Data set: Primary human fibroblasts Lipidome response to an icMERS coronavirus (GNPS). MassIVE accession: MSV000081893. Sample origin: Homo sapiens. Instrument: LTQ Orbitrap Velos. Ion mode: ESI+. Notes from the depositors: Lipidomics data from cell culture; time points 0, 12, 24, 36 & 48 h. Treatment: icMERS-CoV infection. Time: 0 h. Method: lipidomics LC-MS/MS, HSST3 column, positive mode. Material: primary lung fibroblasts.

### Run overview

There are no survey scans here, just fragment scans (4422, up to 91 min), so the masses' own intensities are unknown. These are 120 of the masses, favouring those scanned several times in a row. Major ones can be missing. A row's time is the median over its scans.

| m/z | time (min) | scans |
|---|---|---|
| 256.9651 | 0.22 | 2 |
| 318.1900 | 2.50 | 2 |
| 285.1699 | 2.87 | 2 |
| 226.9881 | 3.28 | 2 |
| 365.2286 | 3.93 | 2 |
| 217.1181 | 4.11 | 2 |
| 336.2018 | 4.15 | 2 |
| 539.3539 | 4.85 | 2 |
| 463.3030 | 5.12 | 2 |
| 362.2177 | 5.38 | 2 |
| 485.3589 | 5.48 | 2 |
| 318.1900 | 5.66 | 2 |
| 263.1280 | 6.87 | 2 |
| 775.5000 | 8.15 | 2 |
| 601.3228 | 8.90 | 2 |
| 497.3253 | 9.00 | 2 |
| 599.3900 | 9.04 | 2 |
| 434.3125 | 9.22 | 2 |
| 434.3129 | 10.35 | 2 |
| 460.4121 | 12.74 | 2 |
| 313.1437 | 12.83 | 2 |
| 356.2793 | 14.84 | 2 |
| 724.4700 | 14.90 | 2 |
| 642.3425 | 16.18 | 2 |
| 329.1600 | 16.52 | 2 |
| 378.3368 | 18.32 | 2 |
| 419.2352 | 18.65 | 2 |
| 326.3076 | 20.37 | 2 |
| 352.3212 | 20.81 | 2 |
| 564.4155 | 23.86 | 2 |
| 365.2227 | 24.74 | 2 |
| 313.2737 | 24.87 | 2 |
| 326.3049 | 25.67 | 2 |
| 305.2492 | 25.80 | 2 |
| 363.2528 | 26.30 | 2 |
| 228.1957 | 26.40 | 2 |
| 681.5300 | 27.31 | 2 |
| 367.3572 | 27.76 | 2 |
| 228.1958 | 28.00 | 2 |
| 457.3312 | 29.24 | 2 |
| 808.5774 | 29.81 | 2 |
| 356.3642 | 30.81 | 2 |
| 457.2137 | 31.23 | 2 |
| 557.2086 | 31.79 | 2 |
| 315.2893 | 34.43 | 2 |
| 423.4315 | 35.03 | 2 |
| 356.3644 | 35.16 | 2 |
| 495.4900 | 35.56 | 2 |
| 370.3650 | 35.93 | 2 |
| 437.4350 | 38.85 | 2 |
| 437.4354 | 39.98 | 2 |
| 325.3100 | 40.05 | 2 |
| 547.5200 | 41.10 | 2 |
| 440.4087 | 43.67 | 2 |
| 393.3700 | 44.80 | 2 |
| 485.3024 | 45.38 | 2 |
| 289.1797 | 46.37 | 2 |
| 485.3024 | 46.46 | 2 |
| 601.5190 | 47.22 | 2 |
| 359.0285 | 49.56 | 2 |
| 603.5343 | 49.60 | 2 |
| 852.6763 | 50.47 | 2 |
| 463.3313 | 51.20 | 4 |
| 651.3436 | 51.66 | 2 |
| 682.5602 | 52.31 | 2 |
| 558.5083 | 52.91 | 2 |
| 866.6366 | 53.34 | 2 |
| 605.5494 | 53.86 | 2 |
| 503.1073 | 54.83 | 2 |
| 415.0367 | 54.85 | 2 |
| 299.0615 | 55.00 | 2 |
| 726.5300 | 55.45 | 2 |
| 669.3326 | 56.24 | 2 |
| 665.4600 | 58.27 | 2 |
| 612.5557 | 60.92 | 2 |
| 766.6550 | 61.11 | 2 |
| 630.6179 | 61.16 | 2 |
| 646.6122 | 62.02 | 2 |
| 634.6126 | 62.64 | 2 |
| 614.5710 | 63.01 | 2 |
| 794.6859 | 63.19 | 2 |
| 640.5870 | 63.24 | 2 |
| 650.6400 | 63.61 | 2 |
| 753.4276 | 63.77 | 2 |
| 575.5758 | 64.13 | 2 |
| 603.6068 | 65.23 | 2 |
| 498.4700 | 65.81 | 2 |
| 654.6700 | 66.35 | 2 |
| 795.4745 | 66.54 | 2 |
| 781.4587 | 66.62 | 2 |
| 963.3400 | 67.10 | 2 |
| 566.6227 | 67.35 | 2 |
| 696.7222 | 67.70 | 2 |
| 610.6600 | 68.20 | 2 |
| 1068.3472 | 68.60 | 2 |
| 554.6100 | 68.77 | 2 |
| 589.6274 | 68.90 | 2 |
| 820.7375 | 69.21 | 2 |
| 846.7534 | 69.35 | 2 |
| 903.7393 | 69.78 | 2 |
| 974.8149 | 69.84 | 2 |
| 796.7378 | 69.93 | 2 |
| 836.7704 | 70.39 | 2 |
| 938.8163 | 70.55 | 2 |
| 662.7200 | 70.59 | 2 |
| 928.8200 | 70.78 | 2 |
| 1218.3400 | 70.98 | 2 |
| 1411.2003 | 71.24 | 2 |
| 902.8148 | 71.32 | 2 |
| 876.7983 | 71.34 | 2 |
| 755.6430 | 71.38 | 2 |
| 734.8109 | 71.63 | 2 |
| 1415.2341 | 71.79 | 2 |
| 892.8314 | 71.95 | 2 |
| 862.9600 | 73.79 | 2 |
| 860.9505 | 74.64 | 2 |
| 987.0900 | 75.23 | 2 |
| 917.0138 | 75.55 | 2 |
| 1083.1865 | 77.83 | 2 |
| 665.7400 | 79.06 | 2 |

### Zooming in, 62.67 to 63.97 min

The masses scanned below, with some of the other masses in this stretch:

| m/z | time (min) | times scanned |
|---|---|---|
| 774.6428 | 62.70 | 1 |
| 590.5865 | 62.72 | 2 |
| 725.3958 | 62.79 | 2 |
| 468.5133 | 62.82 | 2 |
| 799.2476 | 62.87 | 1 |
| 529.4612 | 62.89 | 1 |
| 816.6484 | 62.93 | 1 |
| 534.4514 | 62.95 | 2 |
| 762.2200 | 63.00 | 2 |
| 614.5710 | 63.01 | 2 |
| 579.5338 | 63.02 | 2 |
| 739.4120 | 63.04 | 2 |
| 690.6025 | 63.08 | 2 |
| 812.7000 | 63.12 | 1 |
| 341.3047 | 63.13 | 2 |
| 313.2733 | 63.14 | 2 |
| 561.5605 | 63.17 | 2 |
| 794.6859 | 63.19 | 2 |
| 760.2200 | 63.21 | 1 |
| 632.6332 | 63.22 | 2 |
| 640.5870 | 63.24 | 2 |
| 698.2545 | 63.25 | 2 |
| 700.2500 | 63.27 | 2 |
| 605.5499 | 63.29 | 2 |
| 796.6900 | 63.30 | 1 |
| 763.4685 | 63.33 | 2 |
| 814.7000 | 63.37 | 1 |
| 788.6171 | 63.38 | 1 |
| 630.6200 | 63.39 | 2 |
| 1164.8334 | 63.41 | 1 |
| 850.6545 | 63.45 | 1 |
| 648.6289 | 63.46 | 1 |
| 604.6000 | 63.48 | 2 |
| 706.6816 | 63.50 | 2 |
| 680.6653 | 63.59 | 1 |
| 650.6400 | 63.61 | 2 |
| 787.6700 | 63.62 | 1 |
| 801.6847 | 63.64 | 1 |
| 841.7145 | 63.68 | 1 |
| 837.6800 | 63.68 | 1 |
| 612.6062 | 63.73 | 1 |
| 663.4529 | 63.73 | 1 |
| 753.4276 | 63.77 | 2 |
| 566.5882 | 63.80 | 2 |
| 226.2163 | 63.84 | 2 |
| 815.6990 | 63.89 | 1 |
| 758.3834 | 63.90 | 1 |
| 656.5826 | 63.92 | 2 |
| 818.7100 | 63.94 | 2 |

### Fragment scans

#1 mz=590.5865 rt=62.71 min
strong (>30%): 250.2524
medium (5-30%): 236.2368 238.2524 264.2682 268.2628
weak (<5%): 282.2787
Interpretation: Ion formula C39H76NO2+; adduct and structure open. Likely class: Sphingolipids.
Peaks:
  282.2787: C18H36NO+
  268.2628: C17H34NO+
  264.2682: C18H34N+
  250.2524: C17H32N+
  238.2524: C16H32N+
  236.2368: C16H30N+

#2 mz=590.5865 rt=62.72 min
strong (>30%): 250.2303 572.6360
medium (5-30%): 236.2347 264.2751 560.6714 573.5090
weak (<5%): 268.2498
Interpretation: Ion formula C39H76NO2+; adduct and structure open. This scan alone may not settle the call. Much of the strong signal is not assigned to this ion.

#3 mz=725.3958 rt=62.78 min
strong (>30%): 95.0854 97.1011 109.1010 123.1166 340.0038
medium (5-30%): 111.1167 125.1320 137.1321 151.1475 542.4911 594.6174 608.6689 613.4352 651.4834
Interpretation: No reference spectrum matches. Formula: undetermined. By mass alone: 151.1475 C11H19+, 137.1321 C10H17+, 125.1320 C9H17+, 123.1166 C9H15+, 111.1167 C8H15+, 109.1010 C8H13+, 97.1011 C7H13+, 95.0854 C7H11+.

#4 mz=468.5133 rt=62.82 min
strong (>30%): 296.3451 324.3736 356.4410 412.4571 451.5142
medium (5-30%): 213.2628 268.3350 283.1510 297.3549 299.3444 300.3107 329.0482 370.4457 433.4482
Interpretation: Best ion formula, uncertain: C31H66NO+.

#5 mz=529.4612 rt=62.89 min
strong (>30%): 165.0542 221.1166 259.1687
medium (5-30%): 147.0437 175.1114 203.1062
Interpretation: Ion formula C35H61O3+; adduct and structure open. Likely class: Fatty Acyls.
Peaks:
  259.1687: C17H23O2+
  221.1166: C13H17O3+
  203.1062: C13H15O2+
  175.1114: C12H15O+
  165.0542: C9H9O3+
  147.0437: C9H7O2+

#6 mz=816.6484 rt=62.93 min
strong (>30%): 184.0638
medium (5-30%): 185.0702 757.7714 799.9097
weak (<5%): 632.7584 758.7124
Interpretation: Best ion formula, uncertain: C46H91NO8P+. This scan alone may not settle the call.

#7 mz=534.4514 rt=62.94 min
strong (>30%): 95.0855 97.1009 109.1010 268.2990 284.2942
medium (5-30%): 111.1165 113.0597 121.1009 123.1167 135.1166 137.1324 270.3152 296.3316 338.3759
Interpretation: Best ion formula, uncertain: C33H60NO4+.
Peaks:
  338.3759: C23H48N+
  296.3316: C20H42N+
  284.2942: C18H38NO+
  270.3152: C18H40N+
  268.2990: C18H38N+
  137.1324: C10H17+
  135.1166: C10H15+
  123.1167: C9H15+
  121.1009: C9H13+
  113.0597: C6H9O2+
  111.1165: C8H15+
  109.1010: C8H13+
  97.1009: C7H13+
  95.0855: C7H11+

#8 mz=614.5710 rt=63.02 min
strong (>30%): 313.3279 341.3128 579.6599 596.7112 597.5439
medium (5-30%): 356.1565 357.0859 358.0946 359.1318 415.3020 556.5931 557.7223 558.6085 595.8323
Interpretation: Best ion formula, uncertain: C37H76NO5+.

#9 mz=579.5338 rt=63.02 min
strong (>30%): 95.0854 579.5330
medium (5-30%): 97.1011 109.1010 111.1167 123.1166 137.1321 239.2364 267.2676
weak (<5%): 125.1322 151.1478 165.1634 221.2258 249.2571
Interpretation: Best ion formula, uncertain: C37H71O4+.
Peaks:
  579.5330: C37H71O4+ (precursor)
  267.2676: C18H35O+
  249.2571: C18H33+
  239.2364: C16H31O+
  221.2258: C16H29+
  165.1634: C12H21+
  151.1478: C11H19+
  137.1321: C10H17+
  125.1322: C9H17+
  123.1166: C9H15+
  111.1167: C8H15+
  109.1010: C8H13+
  97.1011: C7H13+
  95.0854: C7H11+

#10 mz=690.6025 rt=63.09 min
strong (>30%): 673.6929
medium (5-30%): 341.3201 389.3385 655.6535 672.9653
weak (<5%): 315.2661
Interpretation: Best ion formula, uncertain: C43H80NO5+. Much of the strong signal is not assigned to this ion.

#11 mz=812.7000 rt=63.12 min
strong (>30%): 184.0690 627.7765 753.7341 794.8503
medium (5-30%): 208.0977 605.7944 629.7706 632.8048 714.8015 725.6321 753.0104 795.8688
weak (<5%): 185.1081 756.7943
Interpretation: Best ion formula, uncertain: C48H94NO8+. This scan alone may not settle the call. Much of the strong signal is not assigned to this ion.

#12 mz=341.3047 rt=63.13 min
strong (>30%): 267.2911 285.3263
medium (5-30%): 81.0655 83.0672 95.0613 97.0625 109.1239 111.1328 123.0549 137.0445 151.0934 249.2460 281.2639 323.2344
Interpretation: Ion formula C21H41O3+; adduct and structure open. This scan alone may not settle the call.

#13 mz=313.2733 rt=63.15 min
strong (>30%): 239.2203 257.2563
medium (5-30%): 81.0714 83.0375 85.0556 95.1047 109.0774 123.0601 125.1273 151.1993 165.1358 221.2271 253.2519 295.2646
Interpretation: Best ion formula, uncertain: C19H37O3+.

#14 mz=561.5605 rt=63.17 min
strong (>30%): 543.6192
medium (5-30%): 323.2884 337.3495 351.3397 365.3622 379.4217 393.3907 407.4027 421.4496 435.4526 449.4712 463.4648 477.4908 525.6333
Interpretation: Best ion formula, uncertain: C38H73O2+. This scan alone may not settle the call. Much of the strong signal is not assigned to this ion.

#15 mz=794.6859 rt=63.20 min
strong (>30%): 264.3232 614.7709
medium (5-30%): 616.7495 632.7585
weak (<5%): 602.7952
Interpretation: Ion formula C48H92NO7+; adduct and structure open. This scan alone may not settle the call. Much of the strong signal is not assigned to this ion.

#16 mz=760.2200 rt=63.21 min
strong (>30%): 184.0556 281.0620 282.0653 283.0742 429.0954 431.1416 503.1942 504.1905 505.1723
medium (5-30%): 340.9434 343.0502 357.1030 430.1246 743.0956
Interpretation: Likely siloxane background ion. This scan alone may not settle the call.

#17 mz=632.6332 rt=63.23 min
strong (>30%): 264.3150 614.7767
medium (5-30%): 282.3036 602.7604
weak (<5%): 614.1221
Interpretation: Ion formula C42H82NO2+; adduct and structure open. This scan alone may not settle the call. Much of the strong signal is not assigned to this ion.

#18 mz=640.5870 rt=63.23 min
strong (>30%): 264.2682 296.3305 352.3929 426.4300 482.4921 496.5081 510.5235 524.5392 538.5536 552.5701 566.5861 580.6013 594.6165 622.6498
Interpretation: Ion formula C39H78NO5+; adduct and structure open. Likely class: Glycerolipids.
Peaks:
  566.5861: C37H76NO2+ (C2H2O3 lost)
  552.5701: C36H74NO2+ (C3H4O3 lost)
  538.5536: C35H72NO2+
  524.5392: C34H70NO2+
  510.5235: C33H68NO2+
  496.5081: C32H66NO2+
  482.4921: C31H64NO2+
  426.4300: C27H56NO2+
  352.3929: C24H50N+
  296.3305: C20H42N+
  264.2682: C18H34N+

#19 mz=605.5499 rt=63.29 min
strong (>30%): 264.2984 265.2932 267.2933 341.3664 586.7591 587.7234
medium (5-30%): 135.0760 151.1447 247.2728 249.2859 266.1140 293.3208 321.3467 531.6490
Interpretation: Ion formula C39H73O4+; adduct and structure open. This scan alone may not settle the call.

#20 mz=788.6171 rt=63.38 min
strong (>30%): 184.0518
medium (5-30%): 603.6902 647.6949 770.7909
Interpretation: Likely formula C44H86NO8P ([M+H]+, ion C44H87NO8P+). Likely class: Glycerophospholipids.

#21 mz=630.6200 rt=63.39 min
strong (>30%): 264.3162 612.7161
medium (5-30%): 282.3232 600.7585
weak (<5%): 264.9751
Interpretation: Ion formula C42H80NO2+; adduct and structure open. This scan alone may not settle the call. Much of the strong signal is not assigned to this ion.

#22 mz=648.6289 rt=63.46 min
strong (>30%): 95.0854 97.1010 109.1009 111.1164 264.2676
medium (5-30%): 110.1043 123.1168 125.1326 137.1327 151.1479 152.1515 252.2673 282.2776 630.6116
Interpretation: Cer 18:1;O2/24:1, C42H81NO3, [M+H]+; ceramide by its class-specific fragments.
Peaks:
  282.2776: C18H36NO+
  264.2676: C18H34N+
  252.2673: C17H34N+
  151.1479: C11H19+
  137.1327: C10H17+
  125.1326: C9H17+
  123.1168: C9H15+
  111.1164: C8H15+
  109.1009: C8H13+
  97.1010: C7H13+
  95.0854: C7H11+

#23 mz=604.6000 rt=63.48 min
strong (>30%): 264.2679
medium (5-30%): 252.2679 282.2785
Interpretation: The fragments point to ceramide: Cer 18:1;O2/22:0, C40H79NO3, [M+H-H2O]+.
Peaks:
  282.2785: C18H36NO+
  264.2679: C18H34N+
  252.2679: C17H34N+

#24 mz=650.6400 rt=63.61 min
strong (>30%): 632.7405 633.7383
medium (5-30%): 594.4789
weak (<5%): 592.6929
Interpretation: Likely inorganic or metal-containing ion.

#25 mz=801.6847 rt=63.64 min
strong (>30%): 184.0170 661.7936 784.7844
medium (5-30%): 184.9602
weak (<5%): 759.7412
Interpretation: Best ion formula, uncertain: C46H94N2O6P+.

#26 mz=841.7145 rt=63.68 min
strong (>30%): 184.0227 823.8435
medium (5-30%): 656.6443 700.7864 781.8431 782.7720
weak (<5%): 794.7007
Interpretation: Ion formula C49H98N2O6P+; adduct and structure open. This scan alone may not settle the call.

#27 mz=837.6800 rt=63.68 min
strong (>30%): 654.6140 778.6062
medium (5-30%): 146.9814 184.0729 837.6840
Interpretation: Probably SM 42:1;O2, C47H95N2O6P, as [M+Na]+.
Peaks:
  837.6840: C47H95N2NaO6P+ (precursor)
  778.6062: C44H86NNaO6P+ (C3H9N lost)
  146.9814: C2H5NaO4P+

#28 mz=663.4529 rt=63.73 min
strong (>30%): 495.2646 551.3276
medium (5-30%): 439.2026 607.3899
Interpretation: Likely Tris(2,4-di-tert-butylphenyl)phosphate, CC(C)(C)c1ccc(OP(=O)(Oc2ccc(C(C)(C)C)cc2C(C)(C)C)Oc2ccc(C(C)(C)C)cc2C(C)(C)C)c(C(C)(C)C)c1 or a close isomer (C42H63O4P, [M+H]+). Likely class: Organic phosphoric acids and derivatives.
Possible structures for C42H63O4P [M+H]+ (probability):
  Tris(2,4-di-tert-butylphenyl)phosphate, CC(C)(C)c1ccc(OP(=O)(Oc2ccc(C(C)(C)C)cc2C(C)(C)C)Oc2ccc(C(C)(C)C)cc2C(C)(C)C)c(C(C)(C)C)c1: 40%
  tris(3,5-ditert-butylphenyl) phosphate, CC(C)(C)c1cc(OP(=O)(Oc2cc(C(C)(C)C)cc(C(C)(C)C)c2)Oc2cc(C(C)(C)C)cc(C(C)(C)C)c2)cc(C(C)(C)C)c1: 4%
  not listed: 56%
Peaks:
  607.3899: C38H56O4P+ (C4H8 lost)
  551.3276: C34H48O4P+
  495.2646: C30H40O4P+
  439.2026: C26H32O4P+

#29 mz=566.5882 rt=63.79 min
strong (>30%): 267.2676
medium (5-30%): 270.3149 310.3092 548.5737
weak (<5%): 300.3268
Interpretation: Likely formula C37H75NO2 ([M+H]+, ion C37H76NO2+).
Peaks:
  548.5737: C37H74NO+ (H2O lost)
  310.3092: C20H40NO+
  300.3268: C19H42NO+
  270.3149: C18H40N+
  267.2676: C18H35O+

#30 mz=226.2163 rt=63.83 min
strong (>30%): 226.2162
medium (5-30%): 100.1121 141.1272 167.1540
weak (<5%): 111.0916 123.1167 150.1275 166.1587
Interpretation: Best ion formula, uncertain: C14H28NO+. This spectrum alone may not be enough to confirm it.
Peaks:
  226.2162: C14H28NO+ (precursor)
  166.1587: C11H20N+ (C3H8O lost)
  141.1272: C9H17O+ (C5H11N lost)
  123.1167: C9H15+
  100.1121: C6H14N+

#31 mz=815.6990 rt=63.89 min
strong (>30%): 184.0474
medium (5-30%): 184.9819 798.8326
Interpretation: Best ion formula, uncertain: C47H96N2O6P+.

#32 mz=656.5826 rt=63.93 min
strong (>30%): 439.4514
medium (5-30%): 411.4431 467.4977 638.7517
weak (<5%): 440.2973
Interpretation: Best ion formula, uncertain: C39H78NO6+. This scan alone may not settle the call.
Peaks:
  439.4514: C29H59O2+

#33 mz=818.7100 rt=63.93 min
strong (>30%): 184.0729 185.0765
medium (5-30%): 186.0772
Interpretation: Best ion formula, uncertain: C46H97N3O6P+. Another ion of the same compound would help confirm this.
Peaks:
  184.0729: C5H15NO4P+

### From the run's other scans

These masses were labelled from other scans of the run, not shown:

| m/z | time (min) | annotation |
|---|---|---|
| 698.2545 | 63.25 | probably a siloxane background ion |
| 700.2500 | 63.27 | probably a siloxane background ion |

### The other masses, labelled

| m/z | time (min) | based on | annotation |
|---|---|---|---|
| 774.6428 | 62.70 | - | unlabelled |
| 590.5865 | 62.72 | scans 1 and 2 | C39H76NO2+ |
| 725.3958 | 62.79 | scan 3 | unlabelled |
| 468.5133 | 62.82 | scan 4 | tentatively C31H66NO+ |
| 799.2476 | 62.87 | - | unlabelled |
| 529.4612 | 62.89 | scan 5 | C35H61O3+ |
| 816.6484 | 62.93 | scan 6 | tentatively C46H91NO8P+ |
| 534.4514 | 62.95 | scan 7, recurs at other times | tentatively C33H60NO4+ (perhaps background, or a peak's tail) |
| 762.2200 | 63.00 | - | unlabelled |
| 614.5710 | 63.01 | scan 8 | tentatively C37H76NO5+ |
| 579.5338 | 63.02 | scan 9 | tentatively C37H71O4+ |
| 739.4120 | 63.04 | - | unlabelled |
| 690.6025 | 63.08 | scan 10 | tentatively C43H80NO5+ (the spectrum may be mixed) |
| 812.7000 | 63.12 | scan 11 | tentatively C48H94NO8+ (the spectrum may be mixed) |
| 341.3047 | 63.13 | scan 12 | probably C21H41O3+ |
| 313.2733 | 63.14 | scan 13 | tentatively C19H37O3+ |
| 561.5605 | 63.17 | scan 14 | tentatively C38H73O2+ (the spectrum may be mixed) |
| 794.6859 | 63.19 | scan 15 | probably C48H92NO7+ (the spectrum may be mixed) |
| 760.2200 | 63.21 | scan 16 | probably a siloxane background ion |
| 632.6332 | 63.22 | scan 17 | probably C42H82NO2+ (the spectrum may be mixed) |
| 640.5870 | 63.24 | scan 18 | C39H78NO5+ |
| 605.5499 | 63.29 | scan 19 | probably C39H73O4+ |
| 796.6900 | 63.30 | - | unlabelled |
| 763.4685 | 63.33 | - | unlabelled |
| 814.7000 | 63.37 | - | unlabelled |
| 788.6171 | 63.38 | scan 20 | probably C44H86NO8P [M+H]+ |
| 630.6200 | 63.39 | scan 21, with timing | probably [M+H-H2O]+ of the molecule that gives 648.6289 (Cer 18:1;O2/24:1) |
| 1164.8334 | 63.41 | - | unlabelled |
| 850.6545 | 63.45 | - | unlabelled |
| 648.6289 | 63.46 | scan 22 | Cer 18:1;O2/24:1, C42H81NO3 [M+H]+ |
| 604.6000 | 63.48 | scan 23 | Cer 18:1;O2/22:0, C40H79NO3 [M+H-H2O]+ |
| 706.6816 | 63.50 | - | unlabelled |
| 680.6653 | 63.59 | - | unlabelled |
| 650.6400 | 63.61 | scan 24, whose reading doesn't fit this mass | unlabelled |
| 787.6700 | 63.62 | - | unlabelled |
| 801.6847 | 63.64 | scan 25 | tentatively C46H94N2O6P+ |
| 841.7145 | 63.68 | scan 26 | probably C49H98N2O6P+ |
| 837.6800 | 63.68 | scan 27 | likely SM 42:1;O2, C47H95N2O6P [M+Na]+ |
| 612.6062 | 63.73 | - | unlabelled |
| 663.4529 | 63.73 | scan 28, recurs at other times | likely Tris(2,4-di-tert-butylphenyl)phosphate or an isomer, C42H63O4P [M+H]+, usually a lab contaminant (perhaps background, or a peak's tail) |
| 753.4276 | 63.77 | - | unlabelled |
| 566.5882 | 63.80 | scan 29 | probably C37H75NO2 [M+H]+ |
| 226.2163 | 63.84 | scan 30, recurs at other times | tentatively C14H28NO+ (perhaps background, or a peak's tail) |
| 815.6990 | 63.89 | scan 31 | tentatively C47H96N2O6P+ |
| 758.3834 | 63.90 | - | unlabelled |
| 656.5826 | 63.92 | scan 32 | tentatively C39H78NO6+ |
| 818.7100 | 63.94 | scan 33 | tentatively C46H97N3O6P+ |

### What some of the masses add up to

- At 63.46 min, 2 masses probably come from one molecule, Cer 18:1;O2/24:1 (C42H81NO3): 648.6289 [M+H]+ and 630.6200 [M+H-H2O]+.